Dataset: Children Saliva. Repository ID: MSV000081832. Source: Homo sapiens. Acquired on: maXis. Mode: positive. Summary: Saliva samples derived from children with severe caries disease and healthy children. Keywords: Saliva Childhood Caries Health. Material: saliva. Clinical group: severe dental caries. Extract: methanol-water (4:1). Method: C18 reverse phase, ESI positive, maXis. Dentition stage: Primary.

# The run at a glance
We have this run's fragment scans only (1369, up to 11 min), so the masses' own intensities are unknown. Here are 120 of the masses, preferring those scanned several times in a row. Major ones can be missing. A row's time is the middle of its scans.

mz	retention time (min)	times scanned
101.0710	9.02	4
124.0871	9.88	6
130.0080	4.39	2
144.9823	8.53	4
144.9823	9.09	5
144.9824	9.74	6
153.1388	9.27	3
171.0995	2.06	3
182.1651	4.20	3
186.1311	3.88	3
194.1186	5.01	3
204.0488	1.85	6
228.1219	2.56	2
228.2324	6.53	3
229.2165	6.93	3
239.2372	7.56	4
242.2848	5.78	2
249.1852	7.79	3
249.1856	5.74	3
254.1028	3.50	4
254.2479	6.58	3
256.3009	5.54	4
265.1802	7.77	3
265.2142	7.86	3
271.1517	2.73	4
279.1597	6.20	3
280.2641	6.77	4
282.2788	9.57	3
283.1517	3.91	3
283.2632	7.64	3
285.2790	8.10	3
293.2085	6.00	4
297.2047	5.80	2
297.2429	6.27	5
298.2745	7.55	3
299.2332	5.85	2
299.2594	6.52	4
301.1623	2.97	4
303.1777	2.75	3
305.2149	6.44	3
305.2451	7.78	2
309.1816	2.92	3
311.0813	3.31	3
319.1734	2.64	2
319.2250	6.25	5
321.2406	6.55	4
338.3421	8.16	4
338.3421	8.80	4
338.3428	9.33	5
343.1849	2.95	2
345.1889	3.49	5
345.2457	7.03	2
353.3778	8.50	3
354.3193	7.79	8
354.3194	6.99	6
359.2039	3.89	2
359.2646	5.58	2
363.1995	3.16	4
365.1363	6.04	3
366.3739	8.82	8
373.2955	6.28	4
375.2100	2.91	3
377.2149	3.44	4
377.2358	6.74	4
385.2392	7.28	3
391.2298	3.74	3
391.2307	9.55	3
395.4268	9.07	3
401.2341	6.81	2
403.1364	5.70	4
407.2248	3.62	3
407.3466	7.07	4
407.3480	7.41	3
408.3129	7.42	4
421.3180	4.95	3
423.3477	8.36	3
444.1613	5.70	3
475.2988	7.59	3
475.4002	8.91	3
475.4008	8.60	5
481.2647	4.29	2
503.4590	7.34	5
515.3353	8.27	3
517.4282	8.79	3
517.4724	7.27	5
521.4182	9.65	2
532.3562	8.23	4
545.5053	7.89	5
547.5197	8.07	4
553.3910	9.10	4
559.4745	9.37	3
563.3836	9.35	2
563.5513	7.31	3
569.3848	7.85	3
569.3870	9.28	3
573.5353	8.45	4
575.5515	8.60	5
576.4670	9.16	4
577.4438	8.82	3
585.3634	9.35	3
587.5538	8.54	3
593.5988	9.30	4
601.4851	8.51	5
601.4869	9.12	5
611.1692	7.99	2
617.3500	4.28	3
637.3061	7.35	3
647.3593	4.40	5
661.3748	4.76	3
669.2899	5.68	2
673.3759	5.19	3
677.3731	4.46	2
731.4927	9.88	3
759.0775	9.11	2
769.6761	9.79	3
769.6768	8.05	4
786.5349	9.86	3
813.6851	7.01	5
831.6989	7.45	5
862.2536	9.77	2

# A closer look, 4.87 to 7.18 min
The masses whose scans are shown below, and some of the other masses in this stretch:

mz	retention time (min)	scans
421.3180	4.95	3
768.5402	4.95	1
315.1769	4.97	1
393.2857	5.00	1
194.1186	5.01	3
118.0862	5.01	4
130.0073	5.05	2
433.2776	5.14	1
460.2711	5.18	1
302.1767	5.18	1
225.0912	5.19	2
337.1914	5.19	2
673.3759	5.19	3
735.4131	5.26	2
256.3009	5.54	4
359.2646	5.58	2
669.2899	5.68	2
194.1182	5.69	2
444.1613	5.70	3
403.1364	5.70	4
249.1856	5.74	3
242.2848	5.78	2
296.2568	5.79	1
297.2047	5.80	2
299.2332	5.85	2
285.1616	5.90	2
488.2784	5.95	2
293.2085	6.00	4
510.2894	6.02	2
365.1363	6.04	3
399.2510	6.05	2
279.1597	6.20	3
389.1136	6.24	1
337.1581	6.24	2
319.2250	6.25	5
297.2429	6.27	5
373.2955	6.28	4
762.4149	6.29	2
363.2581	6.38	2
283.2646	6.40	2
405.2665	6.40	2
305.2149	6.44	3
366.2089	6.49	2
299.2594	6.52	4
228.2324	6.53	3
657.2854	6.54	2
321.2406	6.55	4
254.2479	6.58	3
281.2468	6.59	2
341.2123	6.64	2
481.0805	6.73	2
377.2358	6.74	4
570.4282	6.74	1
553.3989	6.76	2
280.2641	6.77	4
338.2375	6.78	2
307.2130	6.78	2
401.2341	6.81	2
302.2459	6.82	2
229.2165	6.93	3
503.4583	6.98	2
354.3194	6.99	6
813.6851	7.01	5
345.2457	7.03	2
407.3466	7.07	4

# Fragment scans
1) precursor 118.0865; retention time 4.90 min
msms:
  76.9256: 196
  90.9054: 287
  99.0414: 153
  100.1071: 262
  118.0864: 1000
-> The ion is C5H12NO2+.

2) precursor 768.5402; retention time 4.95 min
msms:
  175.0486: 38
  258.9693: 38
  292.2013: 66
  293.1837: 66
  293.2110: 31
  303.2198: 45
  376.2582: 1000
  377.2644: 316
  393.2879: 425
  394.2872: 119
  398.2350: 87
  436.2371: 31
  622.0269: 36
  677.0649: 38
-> Best ion formula, uncertain: C42H70N7O6+. Another ion of the same compound would help confirm this. (p = 0.65).
Peaks: 292.2013 C16H26N3O2+; 376.2582 C21H34N3O3+; 394.2872 C25H36N3O+

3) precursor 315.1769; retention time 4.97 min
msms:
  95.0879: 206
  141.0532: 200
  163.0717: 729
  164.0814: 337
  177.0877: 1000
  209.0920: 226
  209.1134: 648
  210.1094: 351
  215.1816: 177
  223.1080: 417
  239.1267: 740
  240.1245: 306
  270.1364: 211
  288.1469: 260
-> Best ion formula, uncertain: C12H23N6O4+. A better scan would help confirm this. (p = 0.76).
Peaks: 141.0532 C5H7N3O2+•; 164.0814 C8H10N3O+; 177.0877 C6H13N2O4+; 209.0920 C10H13N2O3+; 209.1134 C8H13N6O+; 239.1267 C11H17N3O3+•
Chance of each structure for C12H22N6O4 [M+H]+: 33% COCNc1nc(NCC(C)=O)nc(N(COC)COC)n1; 67% other

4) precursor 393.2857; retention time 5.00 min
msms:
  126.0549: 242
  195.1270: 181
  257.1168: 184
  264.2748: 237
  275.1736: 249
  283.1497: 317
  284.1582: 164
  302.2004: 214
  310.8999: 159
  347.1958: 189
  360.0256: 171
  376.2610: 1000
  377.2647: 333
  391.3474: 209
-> The ion is C21H37N4O3+. A better scan would help confirm this.

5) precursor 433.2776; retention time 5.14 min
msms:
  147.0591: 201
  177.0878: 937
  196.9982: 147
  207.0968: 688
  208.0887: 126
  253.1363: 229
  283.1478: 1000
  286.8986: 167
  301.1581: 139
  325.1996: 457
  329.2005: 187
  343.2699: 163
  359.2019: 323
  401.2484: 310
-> Best ion formula, uncertain: C18H37N6O6+. (p = 0.60).
Peaks: 207.0968 C7H15N2O5+; 325.1996 C16H27N3O4+•; 343.2699 C17H35N4O3+ loss of CH2N2O3; 359.2019 C14H27N6O5+ loss of C4H10O; 401.2484 C17H33N6O5+ loss of CH4O

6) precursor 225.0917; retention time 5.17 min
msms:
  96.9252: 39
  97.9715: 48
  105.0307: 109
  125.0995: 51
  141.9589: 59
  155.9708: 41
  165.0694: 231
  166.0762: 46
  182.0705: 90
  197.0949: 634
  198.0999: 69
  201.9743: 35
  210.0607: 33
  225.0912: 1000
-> The ion is C15H13O2+. A better scan would help confirm this. (p = 0.98).
Peaks: 165.0694 C13H9+ loss of C2H4O2; 197.0949 C14H13O+ loss of CO; 225.0912 C15H13O2+ (precursor)
Chance of each structure for C15H14O3 [M+H-H2O]+: 44% methyl 2-hydroxy-2,2-diphenylacetate, COC(=O)C(O)(c1ccccc1)c1ccccc1; 56% other

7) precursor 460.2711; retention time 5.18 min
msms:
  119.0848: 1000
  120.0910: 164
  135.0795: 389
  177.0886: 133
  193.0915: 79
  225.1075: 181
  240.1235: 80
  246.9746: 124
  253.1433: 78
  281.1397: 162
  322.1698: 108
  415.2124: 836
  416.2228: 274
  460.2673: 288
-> Best ion formula, uncertain: C27H34N5O2+. A better scan would help confirm this. (p = 0.75).
Peaks: 119.0848 C9H11+; 135.0795 C9H11O+; 177.0886 C9H11N3O+•; 240.1235 C13H14N5+; 253.1433 C15H17N4+; 281.1397 C16H17N4O+; 415.2124 C25H27N4O2+ loss of C2H7N; 416.2228 C25H28N4O2+•; 460.2673 C27H34N5O2+ (precursor)

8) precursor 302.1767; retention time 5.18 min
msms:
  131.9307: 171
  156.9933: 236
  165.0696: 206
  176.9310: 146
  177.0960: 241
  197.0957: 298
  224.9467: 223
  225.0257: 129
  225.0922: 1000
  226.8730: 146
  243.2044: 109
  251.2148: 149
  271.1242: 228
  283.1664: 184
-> Best ion formula, uncertain: C18H24NO3+. A better scan would help confirm this.

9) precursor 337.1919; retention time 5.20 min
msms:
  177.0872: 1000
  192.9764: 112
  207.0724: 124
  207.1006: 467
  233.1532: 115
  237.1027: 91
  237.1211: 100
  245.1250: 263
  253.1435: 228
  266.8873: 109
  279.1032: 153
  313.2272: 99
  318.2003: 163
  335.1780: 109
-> The ion is C21H25N2O2+. Some main peaks are unassigned, so the spectrum may be mixed.

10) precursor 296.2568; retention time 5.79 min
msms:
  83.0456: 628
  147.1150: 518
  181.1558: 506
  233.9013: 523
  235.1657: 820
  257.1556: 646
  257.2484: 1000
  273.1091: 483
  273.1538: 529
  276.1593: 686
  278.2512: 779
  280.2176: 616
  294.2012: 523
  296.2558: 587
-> Best ion formula, uncertain: C18H34NO2+. A better scan would help confirm this. Some main peaks are unassigned, so the spectrum may be mixed.

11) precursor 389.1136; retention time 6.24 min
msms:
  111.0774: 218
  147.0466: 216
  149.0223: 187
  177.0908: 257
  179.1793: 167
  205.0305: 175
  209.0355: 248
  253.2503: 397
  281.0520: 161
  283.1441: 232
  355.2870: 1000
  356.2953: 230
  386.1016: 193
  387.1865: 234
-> Best ion formula, uncertain: C20H16F3N2O3+. A better scan would help confirm this. Some main peaks are unassigned, so the spectrum may be mixed.

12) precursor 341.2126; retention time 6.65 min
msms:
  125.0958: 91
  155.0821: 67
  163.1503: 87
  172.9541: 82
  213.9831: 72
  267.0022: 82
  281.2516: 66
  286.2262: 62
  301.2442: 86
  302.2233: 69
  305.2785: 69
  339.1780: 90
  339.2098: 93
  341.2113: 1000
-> Best ion formula, uncertain: C22H29O3+. A better scan would help confirm this.

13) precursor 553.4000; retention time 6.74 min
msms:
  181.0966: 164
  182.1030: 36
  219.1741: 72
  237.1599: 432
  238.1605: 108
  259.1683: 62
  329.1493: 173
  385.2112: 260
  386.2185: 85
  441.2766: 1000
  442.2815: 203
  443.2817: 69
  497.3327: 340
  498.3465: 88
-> Tentatively Antioxidant 1024, CC(C)(C)c1cc(CCC(=O)NNC(=O)CCc2cc(C(C)(C)C)c(O)c(C(C)(C)C)c2)cc(C(C)(C)C)c1O or a related isomer (C34H52N2O4, [M+H]+). (p = 0.51).
Peaks: 181.0966 C9H13N2O2+; 219.1741 C15H23O+; 237.1599 C13H21N2O2+; 259.1683 C17H23O2+; 329.1493 C18H21N2O4+; 385.2112 C22H29N2O4+; 441.2766 C26H37N2O4+
Chance of each structure for C34H52N2O4 [M+H]+: 32% Antioxidant 1024, CC(C)(C)c1cc(CCC(=O)NNC(=O)CCc2cc(C(C)(C)C)c(O)c(C(C)(C)C)c2)cc(C(C)(C)C)c1O; 5% CC(C)(C)c1c(O)ccc(CCC(=O)NNC(=O)CCc2ccc(O)c(C(C)(C)C)c2C(C)(C)C)c1C(C)(C)C; 63% other

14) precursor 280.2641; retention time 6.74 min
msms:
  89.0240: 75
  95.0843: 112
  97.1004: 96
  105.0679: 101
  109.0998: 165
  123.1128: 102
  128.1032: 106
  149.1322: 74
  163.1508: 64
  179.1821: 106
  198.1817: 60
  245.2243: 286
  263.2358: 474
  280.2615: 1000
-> A weak lead: FA 18:2 amide, C18H33NO, [M+H]+.

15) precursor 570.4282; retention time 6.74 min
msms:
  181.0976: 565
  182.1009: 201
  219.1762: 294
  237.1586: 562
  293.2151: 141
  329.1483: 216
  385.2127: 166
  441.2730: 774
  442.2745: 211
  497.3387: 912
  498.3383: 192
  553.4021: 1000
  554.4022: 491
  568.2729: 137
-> Elutes with scan 13, and the two masses fit one molecule, C34H52N2O4, as [M+H]+ there and [M+NH4]+ here. Likely Antioxidant 1024, CC(C)(C)c1cc(CCC(=O)NNC(=O)CCc2cc(C(C)(C)C)c(O)c(C(C)(C)C)c2)cc(C(C)(C)C)c1O (C34H52N2O4, [M+NH4]+). (p = 0.75). Likely class: Benzene and substituted derivatives.
Peaks: 181.0976 C9H13N2O2+; 237.1586 C13H21N2O2+; 293.2151 C21H27N+•; 329.1483 C18H21N2O4+; 385.2127 C22H29N2O4+; 441.2730 C26H37N2O4+; 497.3387 C30H45N2O4+ loss of C4H11N; 553.4021 C34H53N2O4+ loss of NH3
Chance of each structure for C34H52N2O4 [M+NH4]+: 75% Antioxidant 1024, CC(C)(C)c1cc(CCC(=O)NNC(=O)CCc2cc(C(C)(C)C)c(O)c(C(C)(C)C)c2)cc(C(C)(C)C)c1O; 5% CC(C)(C)c1cc(CCC(=O)NNC(=O)CCc2cc(C(C)(C)C)c(O)cc2C(C)(C)C)c(C(C)(C)C)cc1O; 4% CC(C)(C)c1cc(CCC(=O)N(N)C(=O)CCc2cc(C(C)(C)C)c(O)c(C(C)(C)C)c2)cc(C(C)(C)C)c1O; 16% other

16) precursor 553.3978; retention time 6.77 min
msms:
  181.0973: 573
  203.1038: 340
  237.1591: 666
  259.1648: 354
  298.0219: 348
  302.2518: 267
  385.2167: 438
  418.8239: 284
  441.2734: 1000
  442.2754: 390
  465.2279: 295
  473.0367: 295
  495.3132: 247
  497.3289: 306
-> Comes out with scan 15, and together they fit one molecule, C34H52N2O4, as [M+NH4]+ there and [M+H]+ here. That would make the ion C34H53N2O4+.

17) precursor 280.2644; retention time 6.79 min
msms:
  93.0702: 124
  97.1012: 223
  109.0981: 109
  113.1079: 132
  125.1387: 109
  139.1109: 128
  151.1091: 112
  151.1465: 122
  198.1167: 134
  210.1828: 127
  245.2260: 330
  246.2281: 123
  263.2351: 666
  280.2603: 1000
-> Losses from the precursor: H2O + NH3 to 245.2260. Tentative formulas, best first: C18H34NO+ 0.90. Top candidate: [M+H]+ of C18H33NO. If C18H34NO+: peaks explained: 263.2351 C18H31O+, 245.2260 C18H29+, 139.1109 C9H15O+, 97.1012 C7H13+, 93.0702 C7H9+.

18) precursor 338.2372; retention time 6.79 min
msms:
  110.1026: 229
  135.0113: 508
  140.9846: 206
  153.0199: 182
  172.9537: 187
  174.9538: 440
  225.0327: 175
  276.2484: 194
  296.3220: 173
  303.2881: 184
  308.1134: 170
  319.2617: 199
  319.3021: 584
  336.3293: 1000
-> Best ion formula, uncertain: C16H36NO4S+. A better scan would help confirm this. Some main peaks are unassigned, so the spectrum may be mixed.

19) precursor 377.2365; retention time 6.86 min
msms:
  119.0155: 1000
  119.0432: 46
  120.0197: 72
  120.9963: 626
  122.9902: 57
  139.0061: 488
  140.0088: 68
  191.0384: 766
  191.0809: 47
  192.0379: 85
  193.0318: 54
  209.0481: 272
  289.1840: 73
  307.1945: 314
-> Ion C19H37O5S+, likely [M+H]+ of C19H36O5S; structure open. (p = 0.74).
Peaks: 119.0155 C4H7O2S+; 120.9963 C3H5O3S+; 139.0061 C3H7O4S+; 191.0384 C7H11O4S+; 209.0481 C7H13O5S+; 289.1840 C15H29O3S+ loss of C4H8O2; 307.1945 C15H31O4S+ loss of C4H6O

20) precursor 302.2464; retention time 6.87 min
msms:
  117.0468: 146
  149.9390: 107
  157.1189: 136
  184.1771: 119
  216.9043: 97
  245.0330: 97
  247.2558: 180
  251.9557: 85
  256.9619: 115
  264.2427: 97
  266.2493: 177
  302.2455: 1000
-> Elutes with scan 14, and the two masses fit one molecule, C18H33NO, as [M+H]+ there and [M+Na]+ here. Without that clue: Best ion formula, uncertain: C20H32NO+. A better scan would help confirm this.

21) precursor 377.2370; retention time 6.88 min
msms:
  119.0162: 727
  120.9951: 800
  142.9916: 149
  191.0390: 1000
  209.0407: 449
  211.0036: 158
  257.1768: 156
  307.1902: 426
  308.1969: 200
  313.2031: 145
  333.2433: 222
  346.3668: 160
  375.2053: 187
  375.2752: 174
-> Best ion formula, uncertain: C19H37O5S+. A better scan would help confirm this.

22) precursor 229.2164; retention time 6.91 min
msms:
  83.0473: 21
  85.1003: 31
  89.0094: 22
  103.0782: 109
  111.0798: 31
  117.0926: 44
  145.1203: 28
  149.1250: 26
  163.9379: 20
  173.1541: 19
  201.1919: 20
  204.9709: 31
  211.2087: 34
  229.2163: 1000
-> Ion C14H29O2+, likely [M+H]+ of C14H28O2; structure open.

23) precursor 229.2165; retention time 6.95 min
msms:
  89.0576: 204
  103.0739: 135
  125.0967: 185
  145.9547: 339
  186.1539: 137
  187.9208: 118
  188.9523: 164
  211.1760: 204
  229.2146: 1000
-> Ion C14H29O2+, likely [M+H]+ of C14H28O2; structure open.

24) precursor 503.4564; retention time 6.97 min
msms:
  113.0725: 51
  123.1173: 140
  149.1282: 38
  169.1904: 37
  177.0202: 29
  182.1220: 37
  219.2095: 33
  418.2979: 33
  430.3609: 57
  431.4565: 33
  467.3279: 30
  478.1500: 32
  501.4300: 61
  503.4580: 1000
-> Fragments with one fitting formula: 149.1282 C6H17N2O2+, 123.1173 C9H15+.

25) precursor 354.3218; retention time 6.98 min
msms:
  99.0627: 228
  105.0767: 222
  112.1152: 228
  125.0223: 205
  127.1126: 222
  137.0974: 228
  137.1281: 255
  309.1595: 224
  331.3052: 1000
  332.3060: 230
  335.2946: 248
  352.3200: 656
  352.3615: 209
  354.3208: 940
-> Fragments with one fitting formula: 127.1126 C8H15O+.

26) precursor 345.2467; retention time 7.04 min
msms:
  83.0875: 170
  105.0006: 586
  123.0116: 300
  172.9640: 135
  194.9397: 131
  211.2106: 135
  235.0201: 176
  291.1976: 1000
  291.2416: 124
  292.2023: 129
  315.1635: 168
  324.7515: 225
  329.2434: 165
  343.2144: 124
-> Tentative formulas, best first: C19H37O3S+ 0.17.

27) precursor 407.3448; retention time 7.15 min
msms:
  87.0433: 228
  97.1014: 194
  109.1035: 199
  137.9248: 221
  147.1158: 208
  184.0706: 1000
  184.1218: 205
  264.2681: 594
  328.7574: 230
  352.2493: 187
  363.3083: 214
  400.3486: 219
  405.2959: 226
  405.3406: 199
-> Fragments with one fitting formula: 97.1014 C7H13+, 87.0433 C4H7O2+.

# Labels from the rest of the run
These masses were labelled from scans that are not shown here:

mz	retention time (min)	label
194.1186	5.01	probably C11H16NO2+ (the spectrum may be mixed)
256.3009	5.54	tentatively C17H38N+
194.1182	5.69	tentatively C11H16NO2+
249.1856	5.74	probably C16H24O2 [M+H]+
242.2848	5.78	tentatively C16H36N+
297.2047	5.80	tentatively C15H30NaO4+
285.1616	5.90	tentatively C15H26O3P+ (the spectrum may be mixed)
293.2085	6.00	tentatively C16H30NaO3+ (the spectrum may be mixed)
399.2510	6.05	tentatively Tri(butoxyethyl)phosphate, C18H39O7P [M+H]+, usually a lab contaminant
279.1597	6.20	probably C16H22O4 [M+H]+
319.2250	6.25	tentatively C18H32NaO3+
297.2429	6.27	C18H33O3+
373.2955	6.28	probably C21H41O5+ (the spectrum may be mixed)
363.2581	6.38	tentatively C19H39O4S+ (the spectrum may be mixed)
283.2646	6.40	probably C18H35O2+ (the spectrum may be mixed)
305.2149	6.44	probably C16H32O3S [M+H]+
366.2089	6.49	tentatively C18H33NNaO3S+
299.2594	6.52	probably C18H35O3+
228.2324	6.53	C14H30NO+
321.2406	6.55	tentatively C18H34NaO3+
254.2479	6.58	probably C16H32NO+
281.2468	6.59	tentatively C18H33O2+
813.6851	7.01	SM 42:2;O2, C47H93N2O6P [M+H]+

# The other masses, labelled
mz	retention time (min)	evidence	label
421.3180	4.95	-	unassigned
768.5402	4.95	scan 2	tentatively C42H70N7O6+
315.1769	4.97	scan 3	tentatively C12H23N6O4+
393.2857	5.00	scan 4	probably C21H37N4O3+
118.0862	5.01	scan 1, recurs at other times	probably C5H12NO2+ (perhaps background, or a peak's tail)
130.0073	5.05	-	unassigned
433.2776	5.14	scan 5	tentatively C18H37N6O6+
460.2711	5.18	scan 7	tentatively C27H34N5O2+
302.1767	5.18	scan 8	tentatively C18H24NO3+
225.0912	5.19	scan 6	probably C15H13O2+
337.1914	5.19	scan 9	probably C21H25N2O2+ (the spectrum may be mixed)
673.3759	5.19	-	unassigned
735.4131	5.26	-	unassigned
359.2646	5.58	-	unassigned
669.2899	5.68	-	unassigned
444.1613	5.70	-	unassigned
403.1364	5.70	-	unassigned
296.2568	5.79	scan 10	tentatively C18H34NO2+ (the spectrum may be mixed)
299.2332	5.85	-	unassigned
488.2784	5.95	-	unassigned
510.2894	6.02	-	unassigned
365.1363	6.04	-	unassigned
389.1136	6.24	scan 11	tentatively C20H16F3N2O3+ (the spectrum may be mixed)
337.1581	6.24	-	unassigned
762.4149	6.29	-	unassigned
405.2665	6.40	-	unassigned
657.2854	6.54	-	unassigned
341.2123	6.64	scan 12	tentatively C22H29O3+
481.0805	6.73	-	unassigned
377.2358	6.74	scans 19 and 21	probably C19H36O5S [M+H]+
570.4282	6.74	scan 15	likely Antioxidant 1024, C34H52N2O4 [M+NH4]+, usually a lab contaminant
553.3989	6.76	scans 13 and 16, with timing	probably [M+H]+ of the molecule that gives 570.4282 (likely Antioxidant 1024), usually a lab contaminant
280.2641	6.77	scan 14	tentatively FA 18:2 amide, C18H33NO [M+H]+
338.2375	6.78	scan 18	tentatively C16H36NO4S+ (the spectrum may be mixed)
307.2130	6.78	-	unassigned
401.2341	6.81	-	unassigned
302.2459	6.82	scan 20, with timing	tentatively C20H32NO+, though it may just be [M+Na]+ of the molecule that gives 280.2641 (tentatively FA 18:2 amide)
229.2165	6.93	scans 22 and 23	probably C14H28O2 [M+H]+
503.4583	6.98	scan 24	unassigned
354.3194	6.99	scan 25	unassigned
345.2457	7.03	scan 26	unassigned
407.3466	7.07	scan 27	unassigned

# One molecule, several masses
- At 6.74 min, 2 masses probably come from one molecule, likely Antioxidant 1024 (C34H52N2O4), usually a lab contaminant: 570.4282 [M+NH4]+ and 553.3989 [M+H]+.